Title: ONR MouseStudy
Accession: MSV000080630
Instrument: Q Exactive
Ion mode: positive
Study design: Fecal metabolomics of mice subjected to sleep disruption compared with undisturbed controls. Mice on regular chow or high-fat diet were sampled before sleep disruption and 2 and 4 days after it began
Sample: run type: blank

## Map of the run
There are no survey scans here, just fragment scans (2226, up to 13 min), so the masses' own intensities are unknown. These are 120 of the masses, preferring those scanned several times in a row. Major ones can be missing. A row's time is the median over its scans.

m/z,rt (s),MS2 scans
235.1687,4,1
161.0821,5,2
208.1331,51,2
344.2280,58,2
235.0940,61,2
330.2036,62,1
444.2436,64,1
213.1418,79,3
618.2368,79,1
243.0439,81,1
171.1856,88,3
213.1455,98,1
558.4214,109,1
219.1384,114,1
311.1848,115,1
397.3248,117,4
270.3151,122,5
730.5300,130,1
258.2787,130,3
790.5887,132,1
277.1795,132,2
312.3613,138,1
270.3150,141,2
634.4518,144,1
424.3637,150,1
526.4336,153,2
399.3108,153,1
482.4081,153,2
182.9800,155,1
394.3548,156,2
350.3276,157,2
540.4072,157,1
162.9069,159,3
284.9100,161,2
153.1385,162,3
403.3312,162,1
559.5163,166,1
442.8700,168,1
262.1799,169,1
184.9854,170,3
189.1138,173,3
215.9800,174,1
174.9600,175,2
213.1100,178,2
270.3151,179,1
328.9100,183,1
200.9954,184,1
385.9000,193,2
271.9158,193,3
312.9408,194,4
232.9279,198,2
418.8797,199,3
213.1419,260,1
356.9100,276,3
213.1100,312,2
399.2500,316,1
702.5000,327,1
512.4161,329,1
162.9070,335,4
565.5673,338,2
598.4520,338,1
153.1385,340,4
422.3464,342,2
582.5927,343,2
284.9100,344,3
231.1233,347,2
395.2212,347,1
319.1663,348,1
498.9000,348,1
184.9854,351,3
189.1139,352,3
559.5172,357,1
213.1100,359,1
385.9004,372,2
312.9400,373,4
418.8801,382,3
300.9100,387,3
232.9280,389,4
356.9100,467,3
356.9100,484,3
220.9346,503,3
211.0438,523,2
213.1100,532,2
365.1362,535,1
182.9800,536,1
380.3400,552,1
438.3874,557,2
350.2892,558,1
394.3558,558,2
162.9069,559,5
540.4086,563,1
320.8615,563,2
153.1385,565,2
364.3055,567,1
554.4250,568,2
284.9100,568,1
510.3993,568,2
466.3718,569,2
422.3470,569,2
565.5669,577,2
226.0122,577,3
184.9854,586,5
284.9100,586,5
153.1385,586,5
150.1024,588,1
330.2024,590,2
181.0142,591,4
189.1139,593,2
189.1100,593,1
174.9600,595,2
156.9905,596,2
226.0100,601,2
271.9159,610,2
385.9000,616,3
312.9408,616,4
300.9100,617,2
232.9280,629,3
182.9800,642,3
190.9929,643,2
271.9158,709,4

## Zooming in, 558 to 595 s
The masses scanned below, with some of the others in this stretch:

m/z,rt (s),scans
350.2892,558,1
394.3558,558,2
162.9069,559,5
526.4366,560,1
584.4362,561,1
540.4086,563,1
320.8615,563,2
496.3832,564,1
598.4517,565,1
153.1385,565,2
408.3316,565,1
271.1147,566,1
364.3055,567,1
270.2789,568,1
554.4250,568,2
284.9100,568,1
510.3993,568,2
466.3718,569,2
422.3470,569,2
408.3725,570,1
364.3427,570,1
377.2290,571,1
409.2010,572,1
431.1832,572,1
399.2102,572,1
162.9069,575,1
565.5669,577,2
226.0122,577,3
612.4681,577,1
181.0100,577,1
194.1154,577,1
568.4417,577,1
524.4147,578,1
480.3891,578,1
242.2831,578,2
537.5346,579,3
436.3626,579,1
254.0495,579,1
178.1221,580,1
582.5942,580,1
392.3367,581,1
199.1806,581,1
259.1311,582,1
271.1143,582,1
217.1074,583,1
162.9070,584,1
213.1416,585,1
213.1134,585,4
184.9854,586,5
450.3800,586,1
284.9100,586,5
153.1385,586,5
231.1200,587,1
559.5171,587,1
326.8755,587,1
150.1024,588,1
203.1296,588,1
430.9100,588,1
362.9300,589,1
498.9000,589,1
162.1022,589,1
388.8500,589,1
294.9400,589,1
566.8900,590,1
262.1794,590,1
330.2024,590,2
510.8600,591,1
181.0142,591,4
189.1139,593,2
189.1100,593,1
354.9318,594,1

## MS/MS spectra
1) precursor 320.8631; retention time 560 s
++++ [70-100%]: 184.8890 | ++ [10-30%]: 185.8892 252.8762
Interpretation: Likely inorganic or metal-containing ion.

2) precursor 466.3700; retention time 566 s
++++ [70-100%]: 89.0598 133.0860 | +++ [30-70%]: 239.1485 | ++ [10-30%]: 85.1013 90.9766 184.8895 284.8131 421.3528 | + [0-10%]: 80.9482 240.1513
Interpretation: No annotation.

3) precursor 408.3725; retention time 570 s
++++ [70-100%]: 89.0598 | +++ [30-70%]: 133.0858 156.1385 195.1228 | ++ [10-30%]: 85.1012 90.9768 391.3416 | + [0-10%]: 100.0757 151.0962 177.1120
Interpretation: Not annotated.

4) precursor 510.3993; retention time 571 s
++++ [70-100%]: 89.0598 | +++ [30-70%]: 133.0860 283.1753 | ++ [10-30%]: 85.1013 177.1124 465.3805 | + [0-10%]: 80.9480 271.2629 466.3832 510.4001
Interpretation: Ion C26H56NO8+, likely [M+NH4]+ of C26H52O8; structure open.
Peak assignments:
- 510.4001 = C26H56NO8+ precursor
- 465.3805 = C25H53O7+ loss of CH3NO
- 283.1753 = C12H27O7+
- 177.1124 = C8H17O4+
- 133.0860 = C6H13O3+
- 89.0598 = C4H9O2+
- 85.1013 = C6H13+

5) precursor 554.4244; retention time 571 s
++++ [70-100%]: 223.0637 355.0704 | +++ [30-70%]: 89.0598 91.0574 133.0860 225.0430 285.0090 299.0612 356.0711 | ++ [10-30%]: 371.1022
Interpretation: Likely siloxane background ion.

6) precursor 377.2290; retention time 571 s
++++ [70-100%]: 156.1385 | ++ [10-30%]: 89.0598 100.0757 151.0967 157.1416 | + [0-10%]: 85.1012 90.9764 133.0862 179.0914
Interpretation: Formula candidates: C17H33N2O7+, score 0.48.

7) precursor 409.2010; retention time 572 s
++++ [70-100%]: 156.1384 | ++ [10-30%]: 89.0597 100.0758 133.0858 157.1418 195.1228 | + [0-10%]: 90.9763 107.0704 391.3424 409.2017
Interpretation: Formula candidates: C17H33N2O7S+, score 0.15.

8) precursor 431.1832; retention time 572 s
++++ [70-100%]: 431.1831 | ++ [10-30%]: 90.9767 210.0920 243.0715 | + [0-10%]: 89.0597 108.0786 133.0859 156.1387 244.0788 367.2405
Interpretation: Unknown.

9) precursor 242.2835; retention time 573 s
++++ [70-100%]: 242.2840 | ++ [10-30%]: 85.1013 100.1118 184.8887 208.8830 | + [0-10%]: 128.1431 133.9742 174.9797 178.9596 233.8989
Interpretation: Best ion formula, uncertain: C16H36N+.

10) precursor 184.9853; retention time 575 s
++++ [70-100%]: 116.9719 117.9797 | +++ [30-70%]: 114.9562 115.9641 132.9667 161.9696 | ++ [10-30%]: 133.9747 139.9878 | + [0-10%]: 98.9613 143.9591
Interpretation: Likely inorganic or metal-containing ion.

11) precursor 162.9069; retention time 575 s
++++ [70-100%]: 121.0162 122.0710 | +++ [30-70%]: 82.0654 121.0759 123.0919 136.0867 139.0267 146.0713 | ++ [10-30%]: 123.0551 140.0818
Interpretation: Unassigned.

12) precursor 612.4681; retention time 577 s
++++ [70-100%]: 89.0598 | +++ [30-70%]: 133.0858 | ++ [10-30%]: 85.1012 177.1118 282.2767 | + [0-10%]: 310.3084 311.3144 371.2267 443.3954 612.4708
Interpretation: Best ion formula, uncertain: C31H66NO10+.
Peak assignments:
- 612.4708 = C31H66NO10+ precursor
- 371.2267 = C16H35O9+
- 177.1118 = C8H17O4+
- 133.0858 = C6H13O3+
- 89.0598 = C4H9O2+
- 85.1012 = C6H13+

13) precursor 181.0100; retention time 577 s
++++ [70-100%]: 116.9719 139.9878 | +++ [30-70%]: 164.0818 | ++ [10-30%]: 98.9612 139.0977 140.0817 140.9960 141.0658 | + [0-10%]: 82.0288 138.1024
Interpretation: No annotation.

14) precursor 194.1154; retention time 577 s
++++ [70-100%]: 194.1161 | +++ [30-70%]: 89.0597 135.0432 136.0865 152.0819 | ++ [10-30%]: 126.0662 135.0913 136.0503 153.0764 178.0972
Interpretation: Not annotated.

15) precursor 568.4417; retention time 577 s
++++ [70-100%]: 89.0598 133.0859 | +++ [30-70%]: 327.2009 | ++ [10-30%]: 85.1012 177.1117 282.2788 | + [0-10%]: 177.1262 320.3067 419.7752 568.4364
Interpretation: Best ion formula, uncertain: C29H62NO9+.
Peak assignments:
- 568.4364 = C29H62NO9+ precursor
- 327.2009 = C14H31O8+
- 282.2788 = C18H36NO+
- 177.1117 = C8H17O4+
- 133.0859 = C6H13O3+
- 89.0598 = C4H9O2+
- 85.1012 = C6H13+

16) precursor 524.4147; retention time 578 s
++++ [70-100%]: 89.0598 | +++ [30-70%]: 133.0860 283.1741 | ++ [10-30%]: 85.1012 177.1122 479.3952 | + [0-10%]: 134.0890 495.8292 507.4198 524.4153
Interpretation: Ion C27H58NO8+, likely [M+NH4]+ of C27H54O8; structure open.
Peak assignments:
- 524.4153 = C27H58NO8+ precursor
- 479.3952 = C26H55O7+ loss of CH3NO
- 283.1741 = C12H27O7+
- 85.1012 = C6H13+

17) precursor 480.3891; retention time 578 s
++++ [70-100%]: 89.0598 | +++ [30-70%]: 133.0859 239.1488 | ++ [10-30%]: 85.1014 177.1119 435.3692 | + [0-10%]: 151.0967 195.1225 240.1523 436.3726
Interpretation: Best ion formula, uncertain: C25H54NO7+.
Peak assignments:
- 435.3692 = C24H51O6+ loss of CH3NO
- 239.1488 = C10H23O6+
- 195.1225 = C8H19O5+
- 151.0967 = C6H15O4+
- 85.1014 = C6H13+

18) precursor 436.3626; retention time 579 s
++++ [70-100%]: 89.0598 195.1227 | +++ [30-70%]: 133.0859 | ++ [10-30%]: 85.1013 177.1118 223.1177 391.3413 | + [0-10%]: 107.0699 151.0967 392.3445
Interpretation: Ion C23H50NO6+, likely [M+NH4]+ of C23H46O6; structure open. Class: Carboxylic acids and derivatives.
Structure candidates for C23H46O6 [M+NH4]+, most likely first:
- CCCCCCCCCCCCCCOCCOCCOCCOCCOC=O (in silico): 0.14
- something else: 0.86
Peak assignments:
- 391.3413 = C22H47O5+ loss of CH3NO
- 223.1177 = C9H19O6+
- 195.1227 = C8H19O5+
- 151.0967 = C6H15O4+
- 107.0699 = C4H11O3+
- 85.1013 = C6H13+

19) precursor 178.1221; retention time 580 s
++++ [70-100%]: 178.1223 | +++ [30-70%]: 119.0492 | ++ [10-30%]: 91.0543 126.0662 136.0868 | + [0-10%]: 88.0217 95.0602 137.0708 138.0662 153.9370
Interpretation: Ion formula C11H16NO+; adduct and structure open. This scan alone may not settle the call.
Peak assignments:
- 178.1223 = C11H16NO+ precursor
- 119.0492 = C8H7O+ loss of C3H9N
- 91.0543 = C7H7+ loss of C4H9NO

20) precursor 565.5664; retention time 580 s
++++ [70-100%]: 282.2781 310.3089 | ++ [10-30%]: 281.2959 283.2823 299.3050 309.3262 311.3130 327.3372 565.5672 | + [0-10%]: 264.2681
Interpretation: [M+H]+ of C36H72N2O2; a weak lead is N-[2-(hexadecanoylamino)ethyl]octadecanamide, CCCCCCCCCCCCCCCCCC(=O)NCCNC(=O)CCCCCCCCCCCCCCC or something close to it. Class: Fatty Acyls.
Structure candidates for C36H72N2O2 [M+H]+, most likely first:
- N-[2-(hexadecanoylamino)ethyl]octadecanamide, CCCCCCCCCCCCCCCCCC(=O)NCCNC(=O)CCCCCCCCCCCCCCC: 0.43
- something else: 0.57
Peak assignments:
- 565.5672 = C36H73N2O2+ precursor
- 327.3372 = C20H43N2O+
- 309.3262 = C20H41N2+
- 299.3050 = C18H39N2O+
- 282.2781 = C18H36NO+
- 281.2959 = C18H37N2+
- 264.2681 = C18H34N+

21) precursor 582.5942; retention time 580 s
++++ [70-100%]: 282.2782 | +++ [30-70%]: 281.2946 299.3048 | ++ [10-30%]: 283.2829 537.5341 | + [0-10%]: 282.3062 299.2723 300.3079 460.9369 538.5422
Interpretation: Appears at about the same time as scan 20, and the two masses fit one molecule, C36H72N2O2, as [M+H]+ there and [M+NH4]+ here. So this ion is probably C36H76N3O2+.
Structure candidates for C36H72N2O2 [M+NH4]+, most likely first:
- N-[2-(hexadecanoylamino)ethyl]octadecanamide, CCCCCCCCCCCCCCCCCC(=O)NCCNC(=O)CCCCCCCCCCCCCCC: 0.16
- something else: 0.84
Peak assignments:
- 537.5341 = C34H69N2O2+ loss of C2H7N
- 299.3048 = C18H39N2O+
- 282.2782 = C18H36NO+
- 281.2946 = C18H37N2+

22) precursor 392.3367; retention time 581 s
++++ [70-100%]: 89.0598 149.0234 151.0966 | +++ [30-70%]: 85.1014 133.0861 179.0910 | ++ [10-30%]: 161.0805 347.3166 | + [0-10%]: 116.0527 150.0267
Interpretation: Best ion formula, uncertain: C21H46NO5+.
Structure candidates for C21H42O5 [M+NH4]+, most likely first:
- CCCCCCCCCCCCCCOCCOCCOCCOC=O (in silico): 0.16
- something else: 0.84
Peak assignments:
- 347.3166 = C20H43O4+ loss of CH3NO
- 179.0910 = C7H15O5+
- 161.0805 = C7H13O4+
- 151.0966 = C6H15O4+
- 85.1014 = C6H13+

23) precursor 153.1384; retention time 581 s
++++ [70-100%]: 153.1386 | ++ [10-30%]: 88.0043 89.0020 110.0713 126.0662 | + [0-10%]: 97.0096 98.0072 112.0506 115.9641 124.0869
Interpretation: Best ion formula, uncertain: C9H17N2+. The call may need more than this one scan.

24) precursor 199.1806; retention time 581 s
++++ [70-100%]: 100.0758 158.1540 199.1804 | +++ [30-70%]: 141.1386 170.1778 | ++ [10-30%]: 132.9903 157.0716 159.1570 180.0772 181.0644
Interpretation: Best ion formula, uncertain: C11H23N2O+.
Peak assignments:
- 199.1804 = C11H23N2O+ precursor
- 158.1540 = C9H20NO+ loss of C2H3N
- 141.1386 = C8H17N2+ loss of C3H6O
- 100.0758 = C5H10NO+ loss of C6H13N

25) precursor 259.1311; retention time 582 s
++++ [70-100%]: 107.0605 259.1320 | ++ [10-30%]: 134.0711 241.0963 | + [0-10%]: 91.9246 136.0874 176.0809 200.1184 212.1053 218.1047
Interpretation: Unassigned.

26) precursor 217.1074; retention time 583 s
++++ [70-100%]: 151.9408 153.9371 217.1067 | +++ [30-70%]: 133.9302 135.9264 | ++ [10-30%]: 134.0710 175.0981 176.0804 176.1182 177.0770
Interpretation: Precursor loses C2H2O to 175.0981.

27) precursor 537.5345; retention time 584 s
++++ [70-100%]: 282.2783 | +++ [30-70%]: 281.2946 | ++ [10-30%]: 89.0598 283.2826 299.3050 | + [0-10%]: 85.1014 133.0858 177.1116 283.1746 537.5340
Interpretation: [M+H]+ of C34H68N2O2; a weak lead is N-[2-(hexadecanoylamino)ethyl]hexadecanamide, CCCCCCCCCCCCCCCC(=O)NCCNC(=O)CCCCCCCCCCCCCCC or something close to it. Class: Fatty Acyls.
Peak assignments:
- 537.5340 = C34H69N2O2+ precursor
- 299.3050 = C18H39N2O+
- 282.2783 = C18H36NO+
- 281.2946 = C18H37N2+
- 85.1014 = C6H13+

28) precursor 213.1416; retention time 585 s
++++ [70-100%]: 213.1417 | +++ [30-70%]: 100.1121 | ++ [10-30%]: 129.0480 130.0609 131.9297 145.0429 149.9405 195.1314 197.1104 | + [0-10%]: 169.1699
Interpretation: Precursor loses H2O to 195.1314.

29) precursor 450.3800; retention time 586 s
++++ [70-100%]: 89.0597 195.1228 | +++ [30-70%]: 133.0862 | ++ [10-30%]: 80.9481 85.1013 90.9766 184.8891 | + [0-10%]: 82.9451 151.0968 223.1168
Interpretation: Ion C24H52NO6+, likely [M+NH4]+ of C24H48O6; structure open.
Peak assignments:
- 223.1168 = C9H19O6+
- 195.1228 = C8H19O5+
- 151.0968 = C6H15O4+
- 85.1013 = C6H13+

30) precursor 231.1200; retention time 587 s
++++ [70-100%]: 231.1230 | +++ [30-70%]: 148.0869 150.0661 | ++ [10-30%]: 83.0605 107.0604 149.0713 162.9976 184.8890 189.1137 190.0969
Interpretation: Not annotated.

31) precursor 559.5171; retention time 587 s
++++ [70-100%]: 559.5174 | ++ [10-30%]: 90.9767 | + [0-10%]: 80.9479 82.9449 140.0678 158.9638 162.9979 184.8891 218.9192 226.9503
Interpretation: Ion formula C34H68N2NaO2+; adduct and structure open. This ion alone may not settle the call.

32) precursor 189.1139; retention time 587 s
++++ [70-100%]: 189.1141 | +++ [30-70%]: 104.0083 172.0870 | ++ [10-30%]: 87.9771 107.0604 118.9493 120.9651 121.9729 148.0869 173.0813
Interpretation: Best ion formula, uncertain: C10H13N4+. May be an in-source fragment.

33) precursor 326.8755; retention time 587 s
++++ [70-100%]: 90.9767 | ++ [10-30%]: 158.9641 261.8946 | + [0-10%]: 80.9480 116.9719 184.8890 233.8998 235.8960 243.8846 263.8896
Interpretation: Likely inorganic or metal-containing ion.

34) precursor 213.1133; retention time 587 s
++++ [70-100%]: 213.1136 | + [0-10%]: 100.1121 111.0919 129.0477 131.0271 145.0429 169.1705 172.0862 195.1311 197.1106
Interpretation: Best ion formula, uncertain: C12H13N4+. This ion alone may not settle the call.

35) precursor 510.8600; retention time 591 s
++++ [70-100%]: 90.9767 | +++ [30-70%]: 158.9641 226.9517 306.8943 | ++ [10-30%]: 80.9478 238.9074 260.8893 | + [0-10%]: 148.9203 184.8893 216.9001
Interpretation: Likely inorganic or metal-containing ion.

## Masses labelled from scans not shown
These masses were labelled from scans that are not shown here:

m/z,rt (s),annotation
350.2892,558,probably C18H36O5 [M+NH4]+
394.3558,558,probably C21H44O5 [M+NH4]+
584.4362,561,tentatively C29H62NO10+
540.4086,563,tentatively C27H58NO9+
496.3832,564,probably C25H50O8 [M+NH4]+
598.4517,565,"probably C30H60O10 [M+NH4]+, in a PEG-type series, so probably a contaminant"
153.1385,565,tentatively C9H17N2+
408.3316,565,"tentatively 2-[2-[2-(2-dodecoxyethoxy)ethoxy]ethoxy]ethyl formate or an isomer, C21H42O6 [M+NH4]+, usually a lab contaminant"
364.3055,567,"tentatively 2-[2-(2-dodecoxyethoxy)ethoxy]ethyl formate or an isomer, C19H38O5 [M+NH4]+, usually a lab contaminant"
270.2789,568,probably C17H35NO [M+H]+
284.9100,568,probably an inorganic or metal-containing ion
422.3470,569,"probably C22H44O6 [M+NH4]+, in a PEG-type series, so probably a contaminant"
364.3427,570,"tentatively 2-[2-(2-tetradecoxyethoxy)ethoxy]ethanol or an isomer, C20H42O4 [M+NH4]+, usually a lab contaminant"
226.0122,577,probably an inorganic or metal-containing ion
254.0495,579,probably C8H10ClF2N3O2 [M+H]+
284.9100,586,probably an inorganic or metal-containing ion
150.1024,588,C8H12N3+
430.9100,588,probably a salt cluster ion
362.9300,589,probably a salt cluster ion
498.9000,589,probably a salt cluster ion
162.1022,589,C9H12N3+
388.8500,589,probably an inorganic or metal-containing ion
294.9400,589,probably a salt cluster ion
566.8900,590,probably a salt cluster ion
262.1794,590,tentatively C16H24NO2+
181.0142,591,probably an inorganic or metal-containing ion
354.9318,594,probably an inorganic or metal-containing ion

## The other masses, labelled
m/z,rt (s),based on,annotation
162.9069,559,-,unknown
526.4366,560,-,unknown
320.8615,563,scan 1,probably an inorganic or metal-containing ion
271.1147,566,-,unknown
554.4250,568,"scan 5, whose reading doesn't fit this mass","likely a PEG-type polymer or detergent, in a series with steps of C2H4O"
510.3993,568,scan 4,"probably C26H52O8 [M+NH4]+, in a PEG-type series, so probably a contaminant"
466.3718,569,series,"likely a PEG-type polymer or detergent, in a series with steps of C2H4O"
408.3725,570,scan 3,unknown
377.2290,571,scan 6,unknown
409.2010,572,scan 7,unknown
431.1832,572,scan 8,unknown
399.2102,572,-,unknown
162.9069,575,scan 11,unknown
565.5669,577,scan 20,"tentatively N-[2-(hexadecanoylamino)ethyl]octadecanamide or an isomer, C36H72N2O2 [M+H]+, usually a lab contaminant"
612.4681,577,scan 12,"tentatively C31H66NO10+, in a PEG-type series, so probably a contaminant"
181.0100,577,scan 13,unknown
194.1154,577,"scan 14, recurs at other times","unknown (perhaps background, or a peak's tail)"
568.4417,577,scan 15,"tentatively C29H62NO9+, in a PEG-type series, so probably a contaminant"
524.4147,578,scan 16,"probably C27H54O8 [M+NH4]+, in a PEG-type series, so probably a contaminant"
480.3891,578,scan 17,"tentatively C25H54NO7+, in a PEG-type series, so probably a contaminant"
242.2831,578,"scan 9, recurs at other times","tentatively C16H36N+ (perhaps background, or a peak's tail)"
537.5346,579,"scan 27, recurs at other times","tentatively N-[2-(hexadecanoylamino)ethyl]hexadecanamide or an isomer, C34H68N2O2 [M+H]+, usually a lab contaminant (perhaps background, or a peak's tail)"
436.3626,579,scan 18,"probably C23H46O6 [M+NH4]+, in a PEG-type series, so probably a contaminant"
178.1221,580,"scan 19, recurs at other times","probably C11H16NO+ (perhaps background, or a peak's tail)"
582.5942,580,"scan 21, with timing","probably [M+NH4]+ of the molecule that gives 565.5669 (tentatively N-[2-(hexadecanoylamino)ethyl]octadecanamide or an isomer), usually a lab contaminant"
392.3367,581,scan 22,"tentatively C21H46NO5+, in a PEG-type series, so probably a contaminant"
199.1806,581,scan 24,tentatively C11H23N2O+
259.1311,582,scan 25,unknown
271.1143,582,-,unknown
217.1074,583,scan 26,unknown
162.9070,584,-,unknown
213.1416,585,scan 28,unknown
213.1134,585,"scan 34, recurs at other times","tentatively C12H13N4+ (perhaps background, or a peak's tail)"
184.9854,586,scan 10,probably an inorganic or metal-containing ion
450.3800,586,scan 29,probably C24H48O6 [M+NH4]+
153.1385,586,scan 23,tentatively C9H17N2+
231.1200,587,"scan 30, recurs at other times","unknown (perhaps background, or a peak's tail)"
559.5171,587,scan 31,probably C34H68N2NaO2+
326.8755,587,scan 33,probably an inorganic or metal-containing ion
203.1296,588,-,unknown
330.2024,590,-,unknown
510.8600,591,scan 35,probably an inorganic or metal-containing ion
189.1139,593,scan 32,tentatively C10H13N4+
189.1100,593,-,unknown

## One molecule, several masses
- At 577 s, 2 masses probably come from one molecule, tentatively N-[2-(hexadecanoylamino)ethyl]octadecanamide or an isomer (C36H72N2O2), usually a lab contaminant: 565.5669 [M+H]+ and 582.5942 [M+NH4]+.